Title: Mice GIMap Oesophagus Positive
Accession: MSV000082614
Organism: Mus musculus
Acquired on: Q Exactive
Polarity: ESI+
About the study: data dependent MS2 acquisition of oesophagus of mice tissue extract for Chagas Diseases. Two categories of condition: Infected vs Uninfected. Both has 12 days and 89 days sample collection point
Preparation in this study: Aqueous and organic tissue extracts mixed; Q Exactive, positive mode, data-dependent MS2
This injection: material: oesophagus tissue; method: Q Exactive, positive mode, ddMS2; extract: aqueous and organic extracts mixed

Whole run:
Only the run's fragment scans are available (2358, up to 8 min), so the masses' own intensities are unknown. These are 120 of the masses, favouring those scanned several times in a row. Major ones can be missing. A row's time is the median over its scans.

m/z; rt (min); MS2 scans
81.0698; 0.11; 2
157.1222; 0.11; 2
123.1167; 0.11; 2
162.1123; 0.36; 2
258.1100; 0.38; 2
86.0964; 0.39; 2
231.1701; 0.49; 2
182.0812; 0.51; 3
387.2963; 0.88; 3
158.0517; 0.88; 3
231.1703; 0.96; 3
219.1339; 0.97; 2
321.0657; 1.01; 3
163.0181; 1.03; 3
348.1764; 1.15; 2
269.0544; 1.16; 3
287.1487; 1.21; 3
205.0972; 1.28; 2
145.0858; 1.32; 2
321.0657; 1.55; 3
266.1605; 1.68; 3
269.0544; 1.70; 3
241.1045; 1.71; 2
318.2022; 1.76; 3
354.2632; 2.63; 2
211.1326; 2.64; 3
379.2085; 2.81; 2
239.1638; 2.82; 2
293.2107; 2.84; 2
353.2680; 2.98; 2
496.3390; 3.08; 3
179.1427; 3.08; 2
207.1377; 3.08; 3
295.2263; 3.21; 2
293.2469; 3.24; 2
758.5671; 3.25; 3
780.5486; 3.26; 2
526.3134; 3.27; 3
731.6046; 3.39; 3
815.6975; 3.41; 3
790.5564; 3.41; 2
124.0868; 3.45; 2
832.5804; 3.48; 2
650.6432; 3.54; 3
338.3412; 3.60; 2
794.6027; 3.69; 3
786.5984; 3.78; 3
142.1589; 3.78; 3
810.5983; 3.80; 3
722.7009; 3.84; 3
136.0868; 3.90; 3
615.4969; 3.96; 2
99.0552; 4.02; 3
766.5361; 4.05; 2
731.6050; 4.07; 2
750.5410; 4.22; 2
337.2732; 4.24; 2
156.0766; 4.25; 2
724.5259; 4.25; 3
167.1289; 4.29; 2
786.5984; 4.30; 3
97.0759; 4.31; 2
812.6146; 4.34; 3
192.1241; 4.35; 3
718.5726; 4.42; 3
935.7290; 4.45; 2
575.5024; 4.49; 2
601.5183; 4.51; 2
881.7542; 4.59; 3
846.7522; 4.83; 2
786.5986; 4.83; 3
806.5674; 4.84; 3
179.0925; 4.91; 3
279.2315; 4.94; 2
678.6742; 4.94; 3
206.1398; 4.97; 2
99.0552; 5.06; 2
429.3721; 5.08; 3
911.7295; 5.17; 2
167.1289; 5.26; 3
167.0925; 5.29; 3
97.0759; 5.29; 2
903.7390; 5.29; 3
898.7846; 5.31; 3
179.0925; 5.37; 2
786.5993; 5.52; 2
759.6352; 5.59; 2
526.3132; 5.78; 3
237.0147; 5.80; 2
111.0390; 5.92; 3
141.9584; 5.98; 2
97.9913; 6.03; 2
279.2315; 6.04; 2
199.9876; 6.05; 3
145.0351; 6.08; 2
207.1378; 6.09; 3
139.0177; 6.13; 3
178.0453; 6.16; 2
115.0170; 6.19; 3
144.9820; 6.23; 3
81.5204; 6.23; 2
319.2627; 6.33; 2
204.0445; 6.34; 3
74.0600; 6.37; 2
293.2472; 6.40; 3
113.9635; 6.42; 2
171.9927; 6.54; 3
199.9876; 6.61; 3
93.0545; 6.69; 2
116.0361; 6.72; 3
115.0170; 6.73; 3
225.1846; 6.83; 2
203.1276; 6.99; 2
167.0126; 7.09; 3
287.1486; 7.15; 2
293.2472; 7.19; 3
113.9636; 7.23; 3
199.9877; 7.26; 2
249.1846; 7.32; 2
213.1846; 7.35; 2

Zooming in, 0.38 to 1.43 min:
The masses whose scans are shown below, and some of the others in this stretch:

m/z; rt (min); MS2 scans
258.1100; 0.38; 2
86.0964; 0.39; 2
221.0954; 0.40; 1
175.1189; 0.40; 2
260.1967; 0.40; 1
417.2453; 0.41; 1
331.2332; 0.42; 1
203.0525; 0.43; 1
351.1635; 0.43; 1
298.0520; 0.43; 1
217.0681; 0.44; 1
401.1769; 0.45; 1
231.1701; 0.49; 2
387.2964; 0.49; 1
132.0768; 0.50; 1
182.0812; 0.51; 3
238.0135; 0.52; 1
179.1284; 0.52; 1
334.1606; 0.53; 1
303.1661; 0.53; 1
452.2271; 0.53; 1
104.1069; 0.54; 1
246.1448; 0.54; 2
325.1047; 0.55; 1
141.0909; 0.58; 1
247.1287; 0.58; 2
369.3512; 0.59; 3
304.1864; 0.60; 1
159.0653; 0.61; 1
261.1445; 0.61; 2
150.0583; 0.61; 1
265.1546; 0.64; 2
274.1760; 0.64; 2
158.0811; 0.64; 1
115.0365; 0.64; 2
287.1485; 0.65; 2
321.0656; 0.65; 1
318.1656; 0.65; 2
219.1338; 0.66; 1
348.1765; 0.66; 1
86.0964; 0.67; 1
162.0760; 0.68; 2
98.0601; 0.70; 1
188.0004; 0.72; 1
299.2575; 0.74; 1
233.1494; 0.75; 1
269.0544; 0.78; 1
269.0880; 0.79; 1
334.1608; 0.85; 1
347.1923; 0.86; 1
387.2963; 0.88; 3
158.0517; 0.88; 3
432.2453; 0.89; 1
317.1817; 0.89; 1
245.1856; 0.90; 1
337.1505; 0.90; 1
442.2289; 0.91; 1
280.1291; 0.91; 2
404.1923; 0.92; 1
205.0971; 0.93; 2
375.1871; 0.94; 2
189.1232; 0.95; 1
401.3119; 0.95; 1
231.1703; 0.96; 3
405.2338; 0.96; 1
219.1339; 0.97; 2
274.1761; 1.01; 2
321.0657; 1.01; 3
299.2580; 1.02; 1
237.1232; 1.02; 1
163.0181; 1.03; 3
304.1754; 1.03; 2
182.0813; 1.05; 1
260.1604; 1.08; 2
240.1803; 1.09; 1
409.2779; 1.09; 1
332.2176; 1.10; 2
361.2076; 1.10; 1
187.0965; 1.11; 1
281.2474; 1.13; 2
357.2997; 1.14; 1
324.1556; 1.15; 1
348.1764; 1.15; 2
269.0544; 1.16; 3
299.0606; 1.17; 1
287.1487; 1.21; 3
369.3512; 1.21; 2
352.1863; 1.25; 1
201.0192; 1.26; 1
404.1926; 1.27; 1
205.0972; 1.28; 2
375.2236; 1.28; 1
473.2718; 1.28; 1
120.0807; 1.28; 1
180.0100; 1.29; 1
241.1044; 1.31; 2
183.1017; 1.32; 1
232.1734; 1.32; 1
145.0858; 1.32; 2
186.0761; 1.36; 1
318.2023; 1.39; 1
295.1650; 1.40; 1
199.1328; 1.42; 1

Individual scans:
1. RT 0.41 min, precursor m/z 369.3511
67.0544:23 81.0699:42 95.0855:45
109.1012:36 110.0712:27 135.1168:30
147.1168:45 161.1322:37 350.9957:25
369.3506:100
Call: By mass alone: 161.1322 C12H17+, 147.1168 C11H15+, 109.1012 C8H13+, 95.0855 C7H11+, 81.0699 C6H9+.

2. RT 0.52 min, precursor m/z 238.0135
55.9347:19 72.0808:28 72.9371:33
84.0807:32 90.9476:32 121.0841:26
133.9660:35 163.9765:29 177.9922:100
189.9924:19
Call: Reads as inorganic or metal-containing ion.

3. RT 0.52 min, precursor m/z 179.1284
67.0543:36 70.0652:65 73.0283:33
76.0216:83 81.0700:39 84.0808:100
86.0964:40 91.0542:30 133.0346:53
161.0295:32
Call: By mass alone: 86.0964 C5H12N+, 84.0808 C5H10N+, 70.0652 C4H8N+.

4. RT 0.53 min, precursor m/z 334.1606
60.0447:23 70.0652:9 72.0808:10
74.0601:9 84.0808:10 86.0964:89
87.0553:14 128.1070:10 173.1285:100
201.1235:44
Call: Ion C13H24N3O7+, likely [M+H]+ of C13H23N3O7; structure open. Class: Polypeptides.
Ranked candidates for C13H23N3O7 [M+H]+: Ser-Leu-Asp, CC(C)CC(NC(=O)C(N)CO)C(=O)NC(CC(=O)O)C(=O)O (0.11) | Ser-Ile-Asp, CCC(C)C(NC(=O)C(N)CO)C(=O)NC(CC(=O)O)C(=O)O (0.03) | other (0.86)

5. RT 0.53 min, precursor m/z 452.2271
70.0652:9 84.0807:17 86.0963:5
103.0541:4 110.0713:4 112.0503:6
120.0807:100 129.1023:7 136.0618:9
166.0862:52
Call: By mass alone: 136.0618 C5H6N5+, 129.1023 C6H13N2O+, 120.0807 C8H10N+, 84.0807 C5H10N+, 70.0652 C4H8N+.

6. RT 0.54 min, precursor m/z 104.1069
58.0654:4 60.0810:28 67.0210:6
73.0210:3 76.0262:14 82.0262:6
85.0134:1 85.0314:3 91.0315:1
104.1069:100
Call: Losses from the precursor: C2H6O to 58.0654. [M]+ of C5H14NO: Choline, C[N+](C)(C)CCO. Class: Organonitrogen compounds. A better scan would help confirm this.
Ranked candidates for C5H14NO [M]+: Choline, C[N+](C)(C)CCO (0.90) | other (0.10)

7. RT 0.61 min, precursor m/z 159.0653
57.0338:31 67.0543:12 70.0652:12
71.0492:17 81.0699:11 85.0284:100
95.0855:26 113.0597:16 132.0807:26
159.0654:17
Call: Losses from the precursor: CH2O2 to 113.0597. By mass alone: 113.0597 C6H9O2+, 85.0284 C4H5O2+, 71.0492 C4H7O+, 67.0543 C5H7+, 57.0338 C3H5O+.

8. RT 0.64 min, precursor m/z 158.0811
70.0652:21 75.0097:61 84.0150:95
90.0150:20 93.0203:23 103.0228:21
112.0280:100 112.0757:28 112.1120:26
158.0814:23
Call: Losses from the precursor: CH2O2 to 112.0757. Ion C7H12NO3+, likely [M+H]+ of C7H11NO3; structure open.

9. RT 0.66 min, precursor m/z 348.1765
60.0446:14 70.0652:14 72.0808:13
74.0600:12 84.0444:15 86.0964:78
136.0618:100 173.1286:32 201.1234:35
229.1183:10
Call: Composition C14H26N3O7+; not identified further.

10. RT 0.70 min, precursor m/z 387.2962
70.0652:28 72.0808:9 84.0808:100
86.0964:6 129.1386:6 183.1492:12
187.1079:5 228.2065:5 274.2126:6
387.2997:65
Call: By mass alone: 129.1386 C7H17N2+, 86.0964 C5H12N+, 84.0808 C5H10N+, 72.0808 C4H10N+, 70.0652 C4H8N+. Candidate ion formulas, none certain: C19H39N4O4+, score 0.66. If right, neutral C19H38N4O4, [M+H]+.

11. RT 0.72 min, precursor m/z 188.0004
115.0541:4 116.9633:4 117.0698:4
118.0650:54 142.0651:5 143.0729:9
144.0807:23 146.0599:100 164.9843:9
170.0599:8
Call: Reads as iron adduct ion (FeC5H10NO3+).

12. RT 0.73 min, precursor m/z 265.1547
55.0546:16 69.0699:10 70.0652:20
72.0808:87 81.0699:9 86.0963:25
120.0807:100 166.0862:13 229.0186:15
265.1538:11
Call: Ion C14H21N2O3+, likely [M+H]+ of C14H20N2O3; structure open. A better scan would help confirm this.
Ranked candidates for C14H20N2O3 [M+H]+: 2-(5-aminopentanoylamino)-3-phenylpropanoic acid, NCCCCC(=O)NC(Cc1ccccc1)C(=O)O (0.08) | Valylphenylalanine, CC(C)C(N)C(=O)NC(Cc1ccccc1)C(=O)O (0.04) | other (0.88)

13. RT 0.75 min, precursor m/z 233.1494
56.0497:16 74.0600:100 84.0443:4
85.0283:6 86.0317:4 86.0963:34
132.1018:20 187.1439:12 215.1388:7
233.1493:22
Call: Losses from the precursor: CH2O2 to 187.1439. Ion C10H21N2O4+, likely [M+H]+ of C10H20N2O4; structure open.

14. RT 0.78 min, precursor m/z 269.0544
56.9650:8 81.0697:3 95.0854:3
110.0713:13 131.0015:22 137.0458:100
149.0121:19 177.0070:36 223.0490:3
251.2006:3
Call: By mass alone: 137.0458 C5H5N4O+, 110.0713 C5H8N3+.

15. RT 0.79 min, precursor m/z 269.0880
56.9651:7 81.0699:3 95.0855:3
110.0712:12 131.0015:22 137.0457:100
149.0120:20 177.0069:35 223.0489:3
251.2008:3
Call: Losses from the precursor: C5H8O4 to 137.0457. Tentatively Inosine, O=c1nc[nH]c2c1ncn2C1OC(CO)C(O)C1O (C10H12N4O5, [M+H]+). Class: Purine nucleosides.
Ranked candidates for C10H12N4O5 [M+H]+: Inosine, O=c1nc[nH]c2c1ncn2C1OC(CO)C(O)C1O (0.64) | Allopurinol riboside, OCC1OC(n2ncc3c(O)ncnc32)C(O)C1O (0.21) | other (0.15)

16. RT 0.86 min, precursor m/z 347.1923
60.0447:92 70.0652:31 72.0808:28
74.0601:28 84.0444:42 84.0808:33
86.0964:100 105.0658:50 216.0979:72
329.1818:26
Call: Losses from the precursor: H2O to 329.1818. [M+H]+ of C14H26N4O6; a weak lead is Ser-Gln-Ile, CCC(C)C(NC(=O)C(CCC(N)=O)NC(=O)C(N)CO)C(=O)O or something close to it. Class: Carboxylic acids and derivatives.
Ranked candidates for C14H26N4O6 [M+H]+: Ser-Gln-Ile, CCC(C)C(NC(=O)C(CCC(N)=O)NC(=O)C(N)CO)C(=O)O (0.13) | Ser-Gln-Leu, CC(C)CC(NC(=O)C(CCC(N)=O)NC(=O)C(N)CO)C(=O)O (0.10) | other (0.77)

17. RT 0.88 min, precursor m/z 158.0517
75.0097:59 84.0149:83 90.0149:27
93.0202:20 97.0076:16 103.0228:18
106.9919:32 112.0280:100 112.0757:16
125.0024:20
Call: By mass alone: 112.0757 C6H10NO+.

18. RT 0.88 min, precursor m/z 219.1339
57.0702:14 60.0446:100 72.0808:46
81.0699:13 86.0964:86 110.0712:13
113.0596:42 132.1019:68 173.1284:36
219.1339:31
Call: Losses from the precursor: CH2O2 to 173.1284. Ion C9H19N2O4+, likely [M+H]+ of C9H18N2O4; structure open. Class: Carboxylic acids and derivatives.

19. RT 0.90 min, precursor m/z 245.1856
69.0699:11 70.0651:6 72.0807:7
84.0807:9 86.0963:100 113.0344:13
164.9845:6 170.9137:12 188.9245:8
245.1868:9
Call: [M+H]+ of C12H24N2O3; probably H-Leu-Ile-OH, CCC(C)C(NC(=O)C(N)CC(C)C)C(=O)O or a near isomer. Class: Carboxylic acids and derivatives.
Ranked candidates for C12H24N2O3 [M+H]+: H-Leu-Ile-OH, CCC(C)C(NC(=O)C(N)CC(C)C)C(=O)O (0.05) | Leucylleucine, CC(C)CC(N)C(=O)NC(CC(C)C)C(=O)O (0.05) | H-Ile-Leu-OH, CCC(C)C(N)C(=O)NC(CC(C)C)C(=O)O (0.05) | Isoleucylisoleucine, CCC(C)C(N)C(=O)NC(C(=O)O)C(C)CC (0.04) | other (0.81)

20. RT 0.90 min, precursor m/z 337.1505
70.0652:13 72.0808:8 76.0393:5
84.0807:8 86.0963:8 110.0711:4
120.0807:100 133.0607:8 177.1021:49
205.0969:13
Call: [M+H]+ of C15H20N4O5; a weak lead is NCC(=O)NC(Cc1ccccc1)C(=O)NCC(=O)NCC(=O)O or something close to it. Class: Polypeptides.

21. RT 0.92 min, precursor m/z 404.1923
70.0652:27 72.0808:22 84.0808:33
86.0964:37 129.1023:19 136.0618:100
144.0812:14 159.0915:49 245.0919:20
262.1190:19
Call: Ion C19H26N5O5+, likely [M+H]+ of C19H25N5O5; structure open. Class: Polypeptides.
Ranked candidates for C19H25N5O5 [M+H]+: CC(N)C(=O)NC(C)C(=O)NC(Cc1c[nH]c2ccccc12)C(=O)NCC(=O)O (in silico) (0.14) | other (0.86)

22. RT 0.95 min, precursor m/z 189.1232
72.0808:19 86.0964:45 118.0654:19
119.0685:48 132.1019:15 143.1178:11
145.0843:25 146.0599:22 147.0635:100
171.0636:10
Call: Losses from the precursor: CH2O2 to 143.1178. Composition C8H17N2O3+; not identified further. Much of the strong signal is not assigned to this ion.

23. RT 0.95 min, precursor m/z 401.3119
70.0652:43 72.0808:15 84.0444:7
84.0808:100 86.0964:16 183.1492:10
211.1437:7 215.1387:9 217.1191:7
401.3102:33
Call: Tentative composition C20H41N4O4+.

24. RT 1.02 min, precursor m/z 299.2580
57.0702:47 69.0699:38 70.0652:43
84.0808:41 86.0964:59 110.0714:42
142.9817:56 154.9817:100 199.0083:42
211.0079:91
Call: By mass alone: 86.0964 C5H12N+, 84.0808 C5H10N+, 70.0652 C4H8N+, 69.0699 C5H9+, 57.0702 C4H9+.

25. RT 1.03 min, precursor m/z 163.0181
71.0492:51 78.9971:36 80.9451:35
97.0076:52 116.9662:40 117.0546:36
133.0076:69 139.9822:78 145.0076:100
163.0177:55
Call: Losses from the precursor: H2O to 145.0076, CH2O to 133.0076. By mass alone: 71.0492 C4H7O+.

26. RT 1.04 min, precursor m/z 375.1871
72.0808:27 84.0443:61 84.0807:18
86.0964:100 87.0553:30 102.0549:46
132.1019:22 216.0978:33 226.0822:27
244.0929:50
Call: [M+H]+ of C15H26N4O7; a weak lead is Asn-Glu-Ile, CCC(C)C(NC(=O)C(CCC(=O)O)NC(=O)C(N)CC(N)=O)C(=O)O or something close to it.
Ranked candidates for C15H26N4O7 [M+H]+: Asn-Glu-Ile, CCC(C)C(NC(=O)C(CCC(=O)O)NC(=O)C(N)CC(N)=O)C(=O)O (0.34) | Asn-Glu-Leu, CC(C)CC(NC(=O)C(CCC(=O)O)NC(=O)C(N)CC(N)=O)C(=O)O (0.03) | other (0.63)

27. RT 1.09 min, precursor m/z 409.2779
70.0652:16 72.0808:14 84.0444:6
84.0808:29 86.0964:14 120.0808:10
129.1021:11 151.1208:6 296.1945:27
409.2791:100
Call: Ion C19H38N4NaO4+, likely [M+Na]+ of C19H38N4O4; structure open. Class: Carboxylic acids and derivatives. Another ion of the same compound would help confirm this.

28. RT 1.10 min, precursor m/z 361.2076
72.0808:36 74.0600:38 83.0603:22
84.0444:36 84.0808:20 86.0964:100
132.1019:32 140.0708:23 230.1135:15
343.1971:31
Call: Losses from the precursor: H2O to 343.1971. [M+H]+ of C15H28N4O6; a weak lead is Gln-Thr-Leu, CC(C)CC(NC(=O)C(NC(=O)C(N)CCC(N)=O)C(C)O)C(=O)O or something close to it.
Ranked candidates for C15H28N4O6 [M+H]+: Gln-Thr-Leu, CC(C)CC(NC(=O)C(NC(=O)C(N)CCC(N)=O)C(C)O)C(=O)O (0.30) | Gln-Thr-Ile, CCC(C)C(NC(=O)C(NC(=O)C(N)CCC(N)=O)C(C)O)C(=O)O (0.11) | other (0.59)

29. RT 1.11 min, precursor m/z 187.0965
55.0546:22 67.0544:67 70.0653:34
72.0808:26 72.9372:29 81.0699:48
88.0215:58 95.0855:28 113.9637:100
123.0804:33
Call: Losses from the precursor: CH2O2 + H2O to 123.0804, C5H8O4 to 55.0546. By mass alone: 123.0804 C8H11O+, 95.0855 C7H11+, 81.0699 C6H9+, 70.0653 C4H8N+, 67.0544 C5H7+.

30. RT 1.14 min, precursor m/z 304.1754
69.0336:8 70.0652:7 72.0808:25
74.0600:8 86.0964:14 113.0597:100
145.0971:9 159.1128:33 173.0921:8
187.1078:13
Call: Tentative composition C14H26NO6+.

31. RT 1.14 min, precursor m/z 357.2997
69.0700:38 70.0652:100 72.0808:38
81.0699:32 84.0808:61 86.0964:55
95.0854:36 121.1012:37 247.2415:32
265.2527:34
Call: By mass alone: 86.0964 C5H12N+, 84.0808 C5H10N+, 72.0808 C4H10N+, 70.0652 C4H8N+, 69.0700 C5H9+.

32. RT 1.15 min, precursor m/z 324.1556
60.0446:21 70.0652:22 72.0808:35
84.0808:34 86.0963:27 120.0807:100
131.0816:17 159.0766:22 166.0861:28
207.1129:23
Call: [M+H]+ of C15H21N3O5; probably Ala-Ser-Phe, CC(N)C(=O)NC(CO)C(=O)NC(Cc1ccccc1)C(=O)O or a near isomer. Class: Polypeptides.

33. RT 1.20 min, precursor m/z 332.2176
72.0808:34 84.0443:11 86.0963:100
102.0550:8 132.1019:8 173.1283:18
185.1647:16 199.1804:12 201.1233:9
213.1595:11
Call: Ion C15H30N3O5+, likely [M+H]+ of C15H29N3O5; structure open.
Ranked candidates for C15H29N3O5 [M+H]+: Ile-Ile-Ser, CCC(C)C(N)C(=O)NC(C(=O)NC(CO)C(=O)O)C(C)CC (0.09) | Ile-Leu-Ser, CCC(C)C(N)C(=O)NC(CC(C)C)C(=O)NC(CO)C(=O)O (0.08) | Leu-Ile-Ser, CCC(C)C(NC(=O)C(N)CC(C)C)C(=O)NC(CO)C(=O)O (0.07) | Leu-Leu-Ser, CC(C)CC(N)C(=O)NC(CC(C)C)C(=O)NC(CO)C(=O)O (0.05) | other (0.71)

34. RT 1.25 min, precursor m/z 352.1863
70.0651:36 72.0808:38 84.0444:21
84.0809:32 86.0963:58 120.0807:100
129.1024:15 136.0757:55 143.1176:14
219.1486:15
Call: [M+H]+ of C17H25N3O5; a weak lead is Val-Ala-Tyr, CC(NC(=O)C(N)C(C)C)C(=O)NC(Cc1ccc(O)cc1)C(=O)O or something close to it.
Ranked candidates for C17H25N3O5 [M+H]+: Val-Ala-Tyr, CC(NC(=O)C(N)C(C)C)C(=O)NC(Cc1ccc(O)cc1)C(=O)O (0.36) | Ala-Val-Tyr, CC(N)C(=O)NC(C(=O)NC(Cc1ccc(O)cc1)C(=O)O)C(C)C (0.03) | other (0.61)

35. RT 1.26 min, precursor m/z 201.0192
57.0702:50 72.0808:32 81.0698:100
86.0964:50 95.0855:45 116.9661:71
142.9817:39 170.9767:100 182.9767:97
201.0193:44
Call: No annotation.

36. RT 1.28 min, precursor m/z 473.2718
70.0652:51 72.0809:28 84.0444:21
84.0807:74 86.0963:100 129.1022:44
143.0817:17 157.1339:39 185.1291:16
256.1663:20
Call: By mass alone: 157.1339 C8H17N2O+, 129.1022 C6H13N2O+, 86.0963 C5H12N+, 84.0807 C5H10N+, 70.0652 C4H8N+.

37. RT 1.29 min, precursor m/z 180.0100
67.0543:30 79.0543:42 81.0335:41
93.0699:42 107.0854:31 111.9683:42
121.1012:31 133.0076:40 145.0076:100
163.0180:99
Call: By mass alone: 81.0335 C5H5O+.

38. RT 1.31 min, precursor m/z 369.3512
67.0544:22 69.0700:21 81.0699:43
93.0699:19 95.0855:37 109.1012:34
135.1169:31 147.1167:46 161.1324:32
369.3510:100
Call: By mass alone: 161.1324 C12H17+, 147.1167 C11H15+, 109.1012 C8H13+, 95.0855 C7H11+, 81.0699 C6H9+.

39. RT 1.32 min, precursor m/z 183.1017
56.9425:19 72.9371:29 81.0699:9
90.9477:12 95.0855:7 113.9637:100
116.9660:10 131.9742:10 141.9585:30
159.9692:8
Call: Tentative composition C10H15O3+. The call may need more than this one scan. Much of the strong signal is not assigned to this ion.

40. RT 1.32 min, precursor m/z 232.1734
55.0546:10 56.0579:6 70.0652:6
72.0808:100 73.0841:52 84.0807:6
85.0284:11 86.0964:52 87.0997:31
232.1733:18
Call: [M+H]+ of C11H22N2O3; a weak lead is ValylIsoleucine, CCC(C)C(NC(=O)C(N)C(C)C)C(=O)O or something close to it. Class: Carboxylic acids and derivatives. What was isolated is the M+1 isotope of that ion.

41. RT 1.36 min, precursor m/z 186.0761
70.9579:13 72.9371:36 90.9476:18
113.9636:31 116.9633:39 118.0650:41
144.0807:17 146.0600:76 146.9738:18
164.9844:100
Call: By mass alone: 118.0650 C8H8N+.

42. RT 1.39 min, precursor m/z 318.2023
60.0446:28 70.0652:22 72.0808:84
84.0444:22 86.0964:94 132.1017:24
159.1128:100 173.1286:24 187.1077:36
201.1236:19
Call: Ion C14H28N3O5+, likely [M+H]+ of C14H27N3O5; structure open. Class: Carboxylic acids and derivatives.
Ranked candidates for C14H27N3O5 [M+H]+: Ser-Val-Ile, CCC(C)C(NC(=O)C(NC(=O)C(N)CO)C(C)C)C(=O)O (0.20) | Ser-Val-Leu, CC(C)CC(NC(=O)C(NC(=O)C(N)CO)C(C)C)C(=O)O (0.15) | Ser-Leu-Val, CC(C)CC(NC(=O)C(N)CO)C(=O)NC(C(=O)O)C(C)C (0.07) | other (0.58)

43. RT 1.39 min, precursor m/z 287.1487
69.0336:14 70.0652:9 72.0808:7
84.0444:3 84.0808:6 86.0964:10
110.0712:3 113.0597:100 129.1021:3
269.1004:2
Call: Ion C14H23O6+, likely [M+H]+ of C14H22O6; structure open. Class: Carboxylic acids and derivatives.
Ranked candidates for C14H22O6 [M+H]+: C=C(C)C(=O)OCCOCCOCCOC(=O)C(=C)C (0.57) | other (0.43)

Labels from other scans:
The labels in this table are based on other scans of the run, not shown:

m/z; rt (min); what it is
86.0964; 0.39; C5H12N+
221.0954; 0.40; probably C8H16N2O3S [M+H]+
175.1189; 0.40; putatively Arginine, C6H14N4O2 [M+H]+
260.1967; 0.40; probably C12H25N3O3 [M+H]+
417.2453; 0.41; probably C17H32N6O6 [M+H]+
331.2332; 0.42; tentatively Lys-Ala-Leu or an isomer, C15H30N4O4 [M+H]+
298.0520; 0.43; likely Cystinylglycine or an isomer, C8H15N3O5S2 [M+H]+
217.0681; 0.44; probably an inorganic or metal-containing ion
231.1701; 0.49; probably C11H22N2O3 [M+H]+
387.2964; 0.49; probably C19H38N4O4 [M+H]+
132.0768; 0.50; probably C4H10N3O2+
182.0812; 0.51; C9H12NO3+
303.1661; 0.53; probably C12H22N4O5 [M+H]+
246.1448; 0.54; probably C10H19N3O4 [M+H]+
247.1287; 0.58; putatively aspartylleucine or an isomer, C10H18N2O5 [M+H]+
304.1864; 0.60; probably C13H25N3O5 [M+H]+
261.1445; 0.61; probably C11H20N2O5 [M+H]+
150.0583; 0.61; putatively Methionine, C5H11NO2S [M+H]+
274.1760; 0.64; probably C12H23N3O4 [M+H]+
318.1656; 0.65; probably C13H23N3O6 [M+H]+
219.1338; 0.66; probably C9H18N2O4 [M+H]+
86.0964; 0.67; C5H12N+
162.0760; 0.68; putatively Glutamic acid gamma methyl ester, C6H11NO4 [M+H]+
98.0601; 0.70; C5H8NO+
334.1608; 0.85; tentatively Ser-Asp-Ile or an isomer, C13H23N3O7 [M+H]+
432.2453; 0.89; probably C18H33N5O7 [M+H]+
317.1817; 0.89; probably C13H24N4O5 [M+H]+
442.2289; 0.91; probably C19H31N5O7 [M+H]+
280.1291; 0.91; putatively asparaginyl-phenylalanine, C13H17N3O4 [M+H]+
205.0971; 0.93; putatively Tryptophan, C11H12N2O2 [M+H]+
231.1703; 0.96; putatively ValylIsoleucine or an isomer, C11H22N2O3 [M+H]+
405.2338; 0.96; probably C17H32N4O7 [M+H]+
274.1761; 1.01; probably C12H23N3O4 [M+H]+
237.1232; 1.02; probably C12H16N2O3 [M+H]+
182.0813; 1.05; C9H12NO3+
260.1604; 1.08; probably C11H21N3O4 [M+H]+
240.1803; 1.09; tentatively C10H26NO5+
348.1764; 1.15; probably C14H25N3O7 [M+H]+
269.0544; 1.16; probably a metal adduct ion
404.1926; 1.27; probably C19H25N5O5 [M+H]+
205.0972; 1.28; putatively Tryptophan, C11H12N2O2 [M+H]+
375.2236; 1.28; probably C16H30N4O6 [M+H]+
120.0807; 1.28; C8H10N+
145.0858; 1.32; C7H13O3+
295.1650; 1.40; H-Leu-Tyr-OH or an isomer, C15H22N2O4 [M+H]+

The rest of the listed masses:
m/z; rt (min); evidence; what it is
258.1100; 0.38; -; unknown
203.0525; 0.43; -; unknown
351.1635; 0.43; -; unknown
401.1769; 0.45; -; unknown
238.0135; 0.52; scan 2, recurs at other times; probably an inorganic or metal-containing ion (perhaps background, or a peak's tail)
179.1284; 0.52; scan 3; unknown
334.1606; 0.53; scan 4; probably C13H23N3O7 [M+H]+
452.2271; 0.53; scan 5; unknown
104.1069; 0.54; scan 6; likely Choline, C5H14NO [M]+
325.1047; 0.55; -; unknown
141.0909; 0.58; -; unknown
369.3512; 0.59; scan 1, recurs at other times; unknown (perhaps background, or a peak's tail)
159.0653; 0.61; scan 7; unknown
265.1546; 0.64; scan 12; probably C14H20N2O3 [M+H]+
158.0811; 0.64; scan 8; probably C7H11NO3 [M+H]+
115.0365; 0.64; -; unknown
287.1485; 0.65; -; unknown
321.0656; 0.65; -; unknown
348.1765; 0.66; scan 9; C14H26N3O7+
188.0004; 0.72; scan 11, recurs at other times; probably an iron adduct ion (perhaps background, or a peak's tail)
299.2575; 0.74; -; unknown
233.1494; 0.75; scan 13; probably C10H20N2O4 [M+H]+
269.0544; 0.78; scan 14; unknown
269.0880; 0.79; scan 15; tentatively Inosine, C10H12N4O5 [M+H]+
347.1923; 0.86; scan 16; tentatively Ser-Gln-Ile or an isomer, C14H26N4O6 [M+H]+
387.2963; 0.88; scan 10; unknown
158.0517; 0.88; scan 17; unknown
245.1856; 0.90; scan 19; likely H-Leu-Ile-OH or an isomer, C12H24N2O3 [M+H]+
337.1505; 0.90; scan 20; tentatively NCC(=O)NC(Cc1ccccc1)C(=O)NCC(=O)NCC(=O)O or an isomer, C15H20N4O5 [M+H]+
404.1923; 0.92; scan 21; probably C19H25N5O5 [M+H]+
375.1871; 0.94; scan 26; tentatively Asn-Glu-Ile or an isomer, C15H26N4O7 [M+H]+
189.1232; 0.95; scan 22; probably C8H17N2O3+ (the spectrum may be mixed)
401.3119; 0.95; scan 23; tentatively C20H41N4O4+
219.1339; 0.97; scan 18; probably C9H18N2O4 [M+H]+
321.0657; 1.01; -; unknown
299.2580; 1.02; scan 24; unknown
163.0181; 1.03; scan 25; unknown
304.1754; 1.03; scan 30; tentatively C14H26NO6+
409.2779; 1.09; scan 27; probably C19H38N4O4 [M+Na]+
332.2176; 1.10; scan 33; probably C15H29N3O5 [M+H]+
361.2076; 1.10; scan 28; tentatively Gln-Thr-Leu or an isomer, C15H28N4O6 [M+H]+
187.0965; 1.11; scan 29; unknown
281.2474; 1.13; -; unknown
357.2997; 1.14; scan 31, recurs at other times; unknown (perhaps background, or a peak's tail)
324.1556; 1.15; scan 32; likely Ala-Ser-Phe or an isomer, C15H21N3O5 [M+H]+
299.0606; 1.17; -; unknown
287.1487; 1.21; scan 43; probably C14H22O6 [M+H]+
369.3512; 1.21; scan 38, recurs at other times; unknown (perhaps background, or a peak's tail)
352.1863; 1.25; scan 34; tentatively Val-Ala-Tyr or an isomer, C17H25N3O5 [M+H]+
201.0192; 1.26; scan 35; unknown
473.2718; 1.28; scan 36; unknown
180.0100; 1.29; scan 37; unknown
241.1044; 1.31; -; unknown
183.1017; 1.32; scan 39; tentatively C10H15O3+ (the spectrum may be mixed)
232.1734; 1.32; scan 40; perhaps an isotope peak of C11H23N2O3+
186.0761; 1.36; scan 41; unknown
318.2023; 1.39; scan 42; probably C14H27N3O5 [M+H]+
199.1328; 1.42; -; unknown